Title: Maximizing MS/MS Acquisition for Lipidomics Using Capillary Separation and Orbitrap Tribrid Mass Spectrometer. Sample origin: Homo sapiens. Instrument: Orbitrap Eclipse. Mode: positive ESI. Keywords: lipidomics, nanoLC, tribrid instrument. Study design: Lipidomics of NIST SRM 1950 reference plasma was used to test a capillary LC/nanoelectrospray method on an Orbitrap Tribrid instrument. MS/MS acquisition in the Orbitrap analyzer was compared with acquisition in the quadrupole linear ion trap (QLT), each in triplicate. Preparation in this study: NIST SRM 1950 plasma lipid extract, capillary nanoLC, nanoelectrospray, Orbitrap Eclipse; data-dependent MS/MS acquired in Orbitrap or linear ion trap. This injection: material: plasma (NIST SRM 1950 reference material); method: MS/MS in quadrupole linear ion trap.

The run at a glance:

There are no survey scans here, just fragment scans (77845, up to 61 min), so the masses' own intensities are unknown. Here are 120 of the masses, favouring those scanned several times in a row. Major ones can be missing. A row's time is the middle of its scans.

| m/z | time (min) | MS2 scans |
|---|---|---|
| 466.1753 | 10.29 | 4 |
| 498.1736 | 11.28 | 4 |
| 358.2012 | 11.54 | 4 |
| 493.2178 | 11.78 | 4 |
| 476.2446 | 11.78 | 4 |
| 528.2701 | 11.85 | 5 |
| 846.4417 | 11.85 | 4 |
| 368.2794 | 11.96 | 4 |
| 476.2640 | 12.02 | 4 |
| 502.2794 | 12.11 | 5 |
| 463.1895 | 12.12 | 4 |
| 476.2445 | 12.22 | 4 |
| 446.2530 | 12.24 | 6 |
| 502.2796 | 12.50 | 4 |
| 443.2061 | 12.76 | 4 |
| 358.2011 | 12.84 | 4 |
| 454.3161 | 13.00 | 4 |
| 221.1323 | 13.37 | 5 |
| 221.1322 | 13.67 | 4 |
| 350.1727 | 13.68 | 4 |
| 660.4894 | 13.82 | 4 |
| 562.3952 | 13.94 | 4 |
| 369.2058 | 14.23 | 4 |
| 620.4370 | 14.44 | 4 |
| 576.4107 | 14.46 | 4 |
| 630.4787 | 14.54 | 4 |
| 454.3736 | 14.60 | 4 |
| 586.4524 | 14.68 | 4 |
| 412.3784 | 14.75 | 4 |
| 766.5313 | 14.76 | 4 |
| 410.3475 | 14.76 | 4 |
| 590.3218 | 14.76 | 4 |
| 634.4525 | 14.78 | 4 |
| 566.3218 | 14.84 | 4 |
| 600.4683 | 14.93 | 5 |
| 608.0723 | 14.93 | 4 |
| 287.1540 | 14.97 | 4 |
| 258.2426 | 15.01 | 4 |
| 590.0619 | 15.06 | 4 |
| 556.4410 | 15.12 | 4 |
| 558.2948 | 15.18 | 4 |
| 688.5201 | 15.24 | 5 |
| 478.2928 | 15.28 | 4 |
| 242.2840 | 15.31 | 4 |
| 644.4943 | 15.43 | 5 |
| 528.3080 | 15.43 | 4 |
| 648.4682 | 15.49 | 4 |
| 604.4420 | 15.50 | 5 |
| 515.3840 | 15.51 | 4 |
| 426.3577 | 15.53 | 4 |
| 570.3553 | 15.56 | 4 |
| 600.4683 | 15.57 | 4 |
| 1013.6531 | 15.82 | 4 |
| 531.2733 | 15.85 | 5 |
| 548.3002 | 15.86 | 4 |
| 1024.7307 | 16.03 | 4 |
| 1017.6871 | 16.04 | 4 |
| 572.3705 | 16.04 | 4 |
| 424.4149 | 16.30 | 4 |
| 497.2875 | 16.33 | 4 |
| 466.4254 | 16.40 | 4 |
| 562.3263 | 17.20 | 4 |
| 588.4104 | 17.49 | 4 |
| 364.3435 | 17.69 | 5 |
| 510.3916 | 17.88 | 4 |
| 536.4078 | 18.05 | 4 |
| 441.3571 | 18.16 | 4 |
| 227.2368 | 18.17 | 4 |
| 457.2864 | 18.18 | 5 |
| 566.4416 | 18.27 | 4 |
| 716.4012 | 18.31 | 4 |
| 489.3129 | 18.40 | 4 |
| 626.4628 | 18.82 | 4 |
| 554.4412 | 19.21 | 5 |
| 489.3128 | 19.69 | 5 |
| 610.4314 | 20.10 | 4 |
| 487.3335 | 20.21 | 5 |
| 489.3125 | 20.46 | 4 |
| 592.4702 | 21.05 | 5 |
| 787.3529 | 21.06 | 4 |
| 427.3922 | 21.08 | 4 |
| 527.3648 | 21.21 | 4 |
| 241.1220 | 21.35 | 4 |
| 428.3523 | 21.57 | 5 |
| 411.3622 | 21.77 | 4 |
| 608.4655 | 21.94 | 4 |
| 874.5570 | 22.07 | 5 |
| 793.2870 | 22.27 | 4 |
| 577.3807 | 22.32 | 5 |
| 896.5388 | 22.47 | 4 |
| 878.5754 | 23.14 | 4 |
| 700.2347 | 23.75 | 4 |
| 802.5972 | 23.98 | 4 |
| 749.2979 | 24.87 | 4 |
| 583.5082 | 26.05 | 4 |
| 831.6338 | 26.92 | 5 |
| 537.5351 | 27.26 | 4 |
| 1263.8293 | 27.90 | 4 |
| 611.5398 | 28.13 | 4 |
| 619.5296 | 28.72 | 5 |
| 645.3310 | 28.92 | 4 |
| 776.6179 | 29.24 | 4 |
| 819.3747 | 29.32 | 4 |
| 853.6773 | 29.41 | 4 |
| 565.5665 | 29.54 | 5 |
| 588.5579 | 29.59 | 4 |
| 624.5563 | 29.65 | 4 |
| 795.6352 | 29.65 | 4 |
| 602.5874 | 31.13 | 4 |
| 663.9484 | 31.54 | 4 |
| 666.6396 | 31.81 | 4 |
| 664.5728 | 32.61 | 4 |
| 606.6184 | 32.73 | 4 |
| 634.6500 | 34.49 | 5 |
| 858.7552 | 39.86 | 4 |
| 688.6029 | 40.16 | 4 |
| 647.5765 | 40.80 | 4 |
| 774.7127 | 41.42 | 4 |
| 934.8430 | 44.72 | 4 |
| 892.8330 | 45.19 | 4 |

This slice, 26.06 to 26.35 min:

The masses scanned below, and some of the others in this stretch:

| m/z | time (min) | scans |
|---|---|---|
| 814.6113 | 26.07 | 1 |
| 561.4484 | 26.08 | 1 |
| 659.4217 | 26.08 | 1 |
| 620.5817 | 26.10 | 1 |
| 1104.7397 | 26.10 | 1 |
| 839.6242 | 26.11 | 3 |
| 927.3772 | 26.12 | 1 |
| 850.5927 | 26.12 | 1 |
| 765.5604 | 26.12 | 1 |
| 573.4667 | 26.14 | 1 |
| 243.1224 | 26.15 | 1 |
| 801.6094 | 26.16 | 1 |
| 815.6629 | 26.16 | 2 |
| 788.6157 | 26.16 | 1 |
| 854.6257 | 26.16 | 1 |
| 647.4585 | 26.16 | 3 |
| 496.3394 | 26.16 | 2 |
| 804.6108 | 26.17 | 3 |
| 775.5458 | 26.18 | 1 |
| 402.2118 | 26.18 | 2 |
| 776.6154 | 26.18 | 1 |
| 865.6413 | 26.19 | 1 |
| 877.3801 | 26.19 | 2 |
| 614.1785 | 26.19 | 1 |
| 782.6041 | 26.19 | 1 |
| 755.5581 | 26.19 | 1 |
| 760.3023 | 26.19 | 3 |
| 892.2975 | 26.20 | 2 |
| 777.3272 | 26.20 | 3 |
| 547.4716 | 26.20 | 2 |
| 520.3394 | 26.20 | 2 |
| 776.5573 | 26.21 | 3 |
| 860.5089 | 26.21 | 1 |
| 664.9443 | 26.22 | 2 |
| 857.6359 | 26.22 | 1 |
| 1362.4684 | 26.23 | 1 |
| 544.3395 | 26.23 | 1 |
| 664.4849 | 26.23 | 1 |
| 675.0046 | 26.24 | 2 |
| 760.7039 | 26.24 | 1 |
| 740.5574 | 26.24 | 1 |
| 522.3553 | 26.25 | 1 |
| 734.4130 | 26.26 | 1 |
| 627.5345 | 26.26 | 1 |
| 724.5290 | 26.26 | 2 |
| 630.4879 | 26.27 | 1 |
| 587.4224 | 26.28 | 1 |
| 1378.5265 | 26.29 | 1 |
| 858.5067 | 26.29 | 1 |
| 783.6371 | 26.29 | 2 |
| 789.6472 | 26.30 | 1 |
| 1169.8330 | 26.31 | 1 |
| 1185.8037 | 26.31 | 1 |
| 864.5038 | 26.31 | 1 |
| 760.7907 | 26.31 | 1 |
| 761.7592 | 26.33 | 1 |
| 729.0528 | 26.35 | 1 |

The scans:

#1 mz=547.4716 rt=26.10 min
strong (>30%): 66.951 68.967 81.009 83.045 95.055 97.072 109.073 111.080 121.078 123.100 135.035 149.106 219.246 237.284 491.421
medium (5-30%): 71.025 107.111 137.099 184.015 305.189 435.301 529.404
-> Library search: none. No formula scored well.

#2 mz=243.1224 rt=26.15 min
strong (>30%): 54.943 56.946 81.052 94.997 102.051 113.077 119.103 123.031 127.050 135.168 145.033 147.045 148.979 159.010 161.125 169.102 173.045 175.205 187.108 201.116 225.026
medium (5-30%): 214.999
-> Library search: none. No formula scored well.

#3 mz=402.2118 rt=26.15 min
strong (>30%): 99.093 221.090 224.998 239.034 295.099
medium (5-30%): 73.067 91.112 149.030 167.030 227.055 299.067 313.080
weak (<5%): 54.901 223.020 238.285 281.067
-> Likely siloxane background ion. A better scan would help confirm this.

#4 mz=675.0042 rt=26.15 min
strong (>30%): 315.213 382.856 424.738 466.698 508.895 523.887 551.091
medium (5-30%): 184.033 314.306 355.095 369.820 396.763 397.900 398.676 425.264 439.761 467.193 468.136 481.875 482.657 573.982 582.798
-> Likely inorganic or metal-containing ion.

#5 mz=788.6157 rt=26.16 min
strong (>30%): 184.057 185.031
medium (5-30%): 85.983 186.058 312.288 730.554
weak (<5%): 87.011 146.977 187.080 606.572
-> Tentative composition C44H87NO8P+.

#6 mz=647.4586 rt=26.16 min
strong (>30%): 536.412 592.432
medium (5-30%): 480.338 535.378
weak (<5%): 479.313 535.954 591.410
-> [M+H]+ of C42H63O3P, probably Irgafos 168, CC(C)(C)c1ccc(OP(Oc2ccc(C(C)(C)C)cc2C(C)(C)C)Oc2ccc(C(C)(C)C)cc2C(C)(C)C)c(C(C)(C)C)c1. Likely class: Benzene and substituted derivatives. A better scan would help confirm this.
Structure candidates for C42H63O3P [M+H]+, most likely first: Irgafos 168, CC(C)(C)c1ccc(OP(Oc2ccc(C(C)(C)C)cc2C(C)(C)C)Oc2ccc(C(C)(C)C)cc2C(C)(C)C)c(C(C)(C)C)c1: 77% | other: 23%

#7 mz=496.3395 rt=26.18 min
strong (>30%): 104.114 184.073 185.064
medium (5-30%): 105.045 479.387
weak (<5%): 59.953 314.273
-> Tentative composition C24H51NO7P+.

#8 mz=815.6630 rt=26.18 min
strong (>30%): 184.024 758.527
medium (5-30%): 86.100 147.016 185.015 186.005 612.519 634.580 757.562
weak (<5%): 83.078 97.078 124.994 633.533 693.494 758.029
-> Tentative composition C46H92N2O7P+.

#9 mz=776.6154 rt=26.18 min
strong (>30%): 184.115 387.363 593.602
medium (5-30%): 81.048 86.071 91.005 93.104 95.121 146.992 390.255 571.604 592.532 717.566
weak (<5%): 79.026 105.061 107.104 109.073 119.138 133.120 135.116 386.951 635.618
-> Tentative composition C43H87NO8P+.

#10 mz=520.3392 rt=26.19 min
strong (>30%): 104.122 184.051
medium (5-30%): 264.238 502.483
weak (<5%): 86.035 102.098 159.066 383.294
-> Tentative composition C26H51NO7P+. A better scan would help confirm this.

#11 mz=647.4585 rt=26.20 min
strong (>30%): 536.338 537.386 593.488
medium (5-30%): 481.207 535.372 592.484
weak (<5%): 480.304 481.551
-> [M+H]+ of C42H63O3P, probably Irgafos 168, CC(C)(C)c1ccc(OP(Oc2ccc(C(C)(C)C)cc2C(C)(C)C)Oc2ccc(C(C)(C)C)cc2C(C)(C)C)c(C(C)(C)C)c1. Likely class: Benzene and substituted derivatives. A better scan would help confirm this.
Peak formulas, by exact mass: 536.338 C34H49O3P+•
Structure candidates for C42H63O3P [M+H]+, most likely first: Irgafos 168, CC(C)(C)c1ccc(OP(Oc2ccc(C(C)(C)C)cc2C(C)(C)C)Oc2ccc(C(C)(C)C)cc2C(C)(C)C)c(C(C)(C)C)c1: 77% | other: 23%

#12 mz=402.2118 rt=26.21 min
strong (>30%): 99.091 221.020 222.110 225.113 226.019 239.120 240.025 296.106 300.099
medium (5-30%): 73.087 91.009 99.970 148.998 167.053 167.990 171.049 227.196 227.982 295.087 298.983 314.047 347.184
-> Likely siloxane background ion. A better scan would help confirm this.

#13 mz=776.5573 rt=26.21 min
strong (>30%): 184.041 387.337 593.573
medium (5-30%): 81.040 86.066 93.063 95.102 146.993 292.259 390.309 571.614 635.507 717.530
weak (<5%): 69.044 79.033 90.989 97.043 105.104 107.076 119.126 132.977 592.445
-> Composition C45H79NO7P+; not identified further. A better scan would help confirm this.

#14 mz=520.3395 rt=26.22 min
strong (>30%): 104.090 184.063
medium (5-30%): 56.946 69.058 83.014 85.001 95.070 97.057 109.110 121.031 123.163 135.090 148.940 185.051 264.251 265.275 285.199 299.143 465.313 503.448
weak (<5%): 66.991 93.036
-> Tentative composition C26H51NO7P+. A better scan would help confirm this.

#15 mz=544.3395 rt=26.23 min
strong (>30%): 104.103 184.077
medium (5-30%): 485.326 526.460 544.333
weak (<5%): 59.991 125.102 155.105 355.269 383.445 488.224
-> Composition C28H51NO7P+; not identified further.

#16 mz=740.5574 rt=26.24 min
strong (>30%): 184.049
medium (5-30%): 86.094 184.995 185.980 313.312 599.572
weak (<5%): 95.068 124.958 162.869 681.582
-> Likely the lipid PC O-32:1 (C40H80NO7P, [M+Na]+). Another ion of the same compound would help confirm this.
Peak formulas, by exact mass: 185.980 C2H5NO7P+ | 599.572 C39H76NaO2+

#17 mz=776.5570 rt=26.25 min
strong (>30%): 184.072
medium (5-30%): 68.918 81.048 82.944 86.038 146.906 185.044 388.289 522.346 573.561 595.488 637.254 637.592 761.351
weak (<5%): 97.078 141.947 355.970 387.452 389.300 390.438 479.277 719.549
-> Composition C45H79NO7P+; not identified further. Likely class: Glycerophospholipids. A better scan would help confirm this.
Peak formulas, by exact mass: 184.072 C5H15NO4P+ | 573.561 C39H73O2+ | 637.592 C44H77O2+

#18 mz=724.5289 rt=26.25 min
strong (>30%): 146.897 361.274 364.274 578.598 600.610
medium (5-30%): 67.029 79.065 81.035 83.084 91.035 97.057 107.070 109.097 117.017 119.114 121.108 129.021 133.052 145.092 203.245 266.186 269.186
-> Tentative composition C41H75NO7P+. Much of the strong signal is not assigned to this ion.

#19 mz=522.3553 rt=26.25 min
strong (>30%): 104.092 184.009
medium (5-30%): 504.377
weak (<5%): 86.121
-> Composition C26H53NO7P+; not identified further. A better scan would help confirm this.

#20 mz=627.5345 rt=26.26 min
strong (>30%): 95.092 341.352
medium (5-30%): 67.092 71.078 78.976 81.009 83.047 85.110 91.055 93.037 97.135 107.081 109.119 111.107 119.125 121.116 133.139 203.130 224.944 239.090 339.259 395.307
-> Tentative composition C39H72NaO4+. Another ion of the same compound would help confirm this. Much of the strong signal is not assigned to this ion.

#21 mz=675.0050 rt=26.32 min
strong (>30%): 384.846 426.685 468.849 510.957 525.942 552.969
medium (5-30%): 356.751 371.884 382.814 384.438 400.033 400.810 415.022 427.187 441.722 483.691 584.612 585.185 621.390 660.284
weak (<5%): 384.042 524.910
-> Likely inorganic or metal-containing ion.

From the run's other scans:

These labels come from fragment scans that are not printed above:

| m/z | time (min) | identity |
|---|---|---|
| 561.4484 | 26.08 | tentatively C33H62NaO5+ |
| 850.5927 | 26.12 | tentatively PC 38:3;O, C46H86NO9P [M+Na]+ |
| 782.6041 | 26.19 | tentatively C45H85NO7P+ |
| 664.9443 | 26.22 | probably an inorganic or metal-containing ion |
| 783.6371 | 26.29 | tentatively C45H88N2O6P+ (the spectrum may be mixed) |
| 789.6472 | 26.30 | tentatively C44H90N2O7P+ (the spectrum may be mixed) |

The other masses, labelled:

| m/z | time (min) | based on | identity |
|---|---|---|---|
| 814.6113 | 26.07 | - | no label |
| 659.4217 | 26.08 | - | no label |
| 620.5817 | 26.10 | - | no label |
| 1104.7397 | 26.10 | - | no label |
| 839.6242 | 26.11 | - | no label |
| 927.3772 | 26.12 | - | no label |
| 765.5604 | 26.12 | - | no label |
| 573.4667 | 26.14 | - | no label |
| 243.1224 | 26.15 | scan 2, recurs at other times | no label (perhaps background, or a peak's tail) |
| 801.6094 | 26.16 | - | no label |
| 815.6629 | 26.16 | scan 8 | tentatively C46H92N2O7P+ |
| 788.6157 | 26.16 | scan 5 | tentatively C44H87NO8P+ |
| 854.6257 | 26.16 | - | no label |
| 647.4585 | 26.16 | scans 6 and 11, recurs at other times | likely Irgafos 168, C42H63O3P [M+H]+, usually a lab contaminant (perhaps background, or a peak's tail) |
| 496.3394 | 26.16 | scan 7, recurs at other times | tentatively C24H51NO7P+ (perhaps background, or a peak's tail) |
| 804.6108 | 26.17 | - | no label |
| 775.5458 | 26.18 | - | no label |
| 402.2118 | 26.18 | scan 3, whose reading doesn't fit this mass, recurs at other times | no label (perhaps background, or a peak's tail) |
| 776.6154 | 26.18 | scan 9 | tentatively C43H87NO8P+ |
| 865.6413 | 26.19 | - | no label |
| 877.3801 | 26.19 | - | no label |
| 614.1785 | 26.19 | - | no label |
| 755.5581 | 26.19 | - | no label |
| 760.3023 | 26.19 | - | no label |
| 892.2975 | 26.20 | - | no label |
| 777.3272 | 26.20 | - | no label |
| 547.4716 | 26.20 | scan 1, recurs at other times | no label (perhaps background, or a peak's tail) |
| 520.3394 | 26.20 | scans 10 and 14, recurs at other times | tentatively C26H51NO7P+ (perhaps background, or a peak's tail) |
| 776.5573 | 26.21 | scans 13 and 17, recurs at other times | probably C45H79NO7P+ (perhaps background, or a peak's tail) |
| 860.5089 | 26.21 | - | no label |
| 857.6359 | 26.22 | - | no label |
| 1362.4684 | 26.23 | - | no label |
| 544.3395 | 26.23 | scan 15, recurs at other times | probably C28H51NO7P+ (perhaps background, or a peak's tail) |
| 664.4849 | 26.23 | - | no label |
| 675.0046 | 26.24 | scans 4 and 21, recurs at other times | probably an inorganic or metal-containing ion (perhaps background, or a peak's tail) |
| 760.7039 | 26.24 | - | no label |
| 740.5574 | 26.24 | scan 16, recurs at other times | likely PC O-32:1, C40H80NO7P [M+Na]+ (perhaps background, or a peak's tail) |
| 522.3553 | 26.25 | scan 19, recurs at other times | probably C26H53NO7P+ (perhaps background, or a peak's tail) |
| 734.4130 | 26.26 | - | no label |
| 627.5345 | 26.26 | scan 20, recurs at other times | tentatively C39H72NaO4+ (the spectrum may be mixed) (perhaps background, or a peak's tail) |
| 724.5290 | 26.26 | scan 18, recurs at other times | tentatively C41H75NO7P+ (the spectrum may be mixed) (perhaps background, or a peak's tail) |
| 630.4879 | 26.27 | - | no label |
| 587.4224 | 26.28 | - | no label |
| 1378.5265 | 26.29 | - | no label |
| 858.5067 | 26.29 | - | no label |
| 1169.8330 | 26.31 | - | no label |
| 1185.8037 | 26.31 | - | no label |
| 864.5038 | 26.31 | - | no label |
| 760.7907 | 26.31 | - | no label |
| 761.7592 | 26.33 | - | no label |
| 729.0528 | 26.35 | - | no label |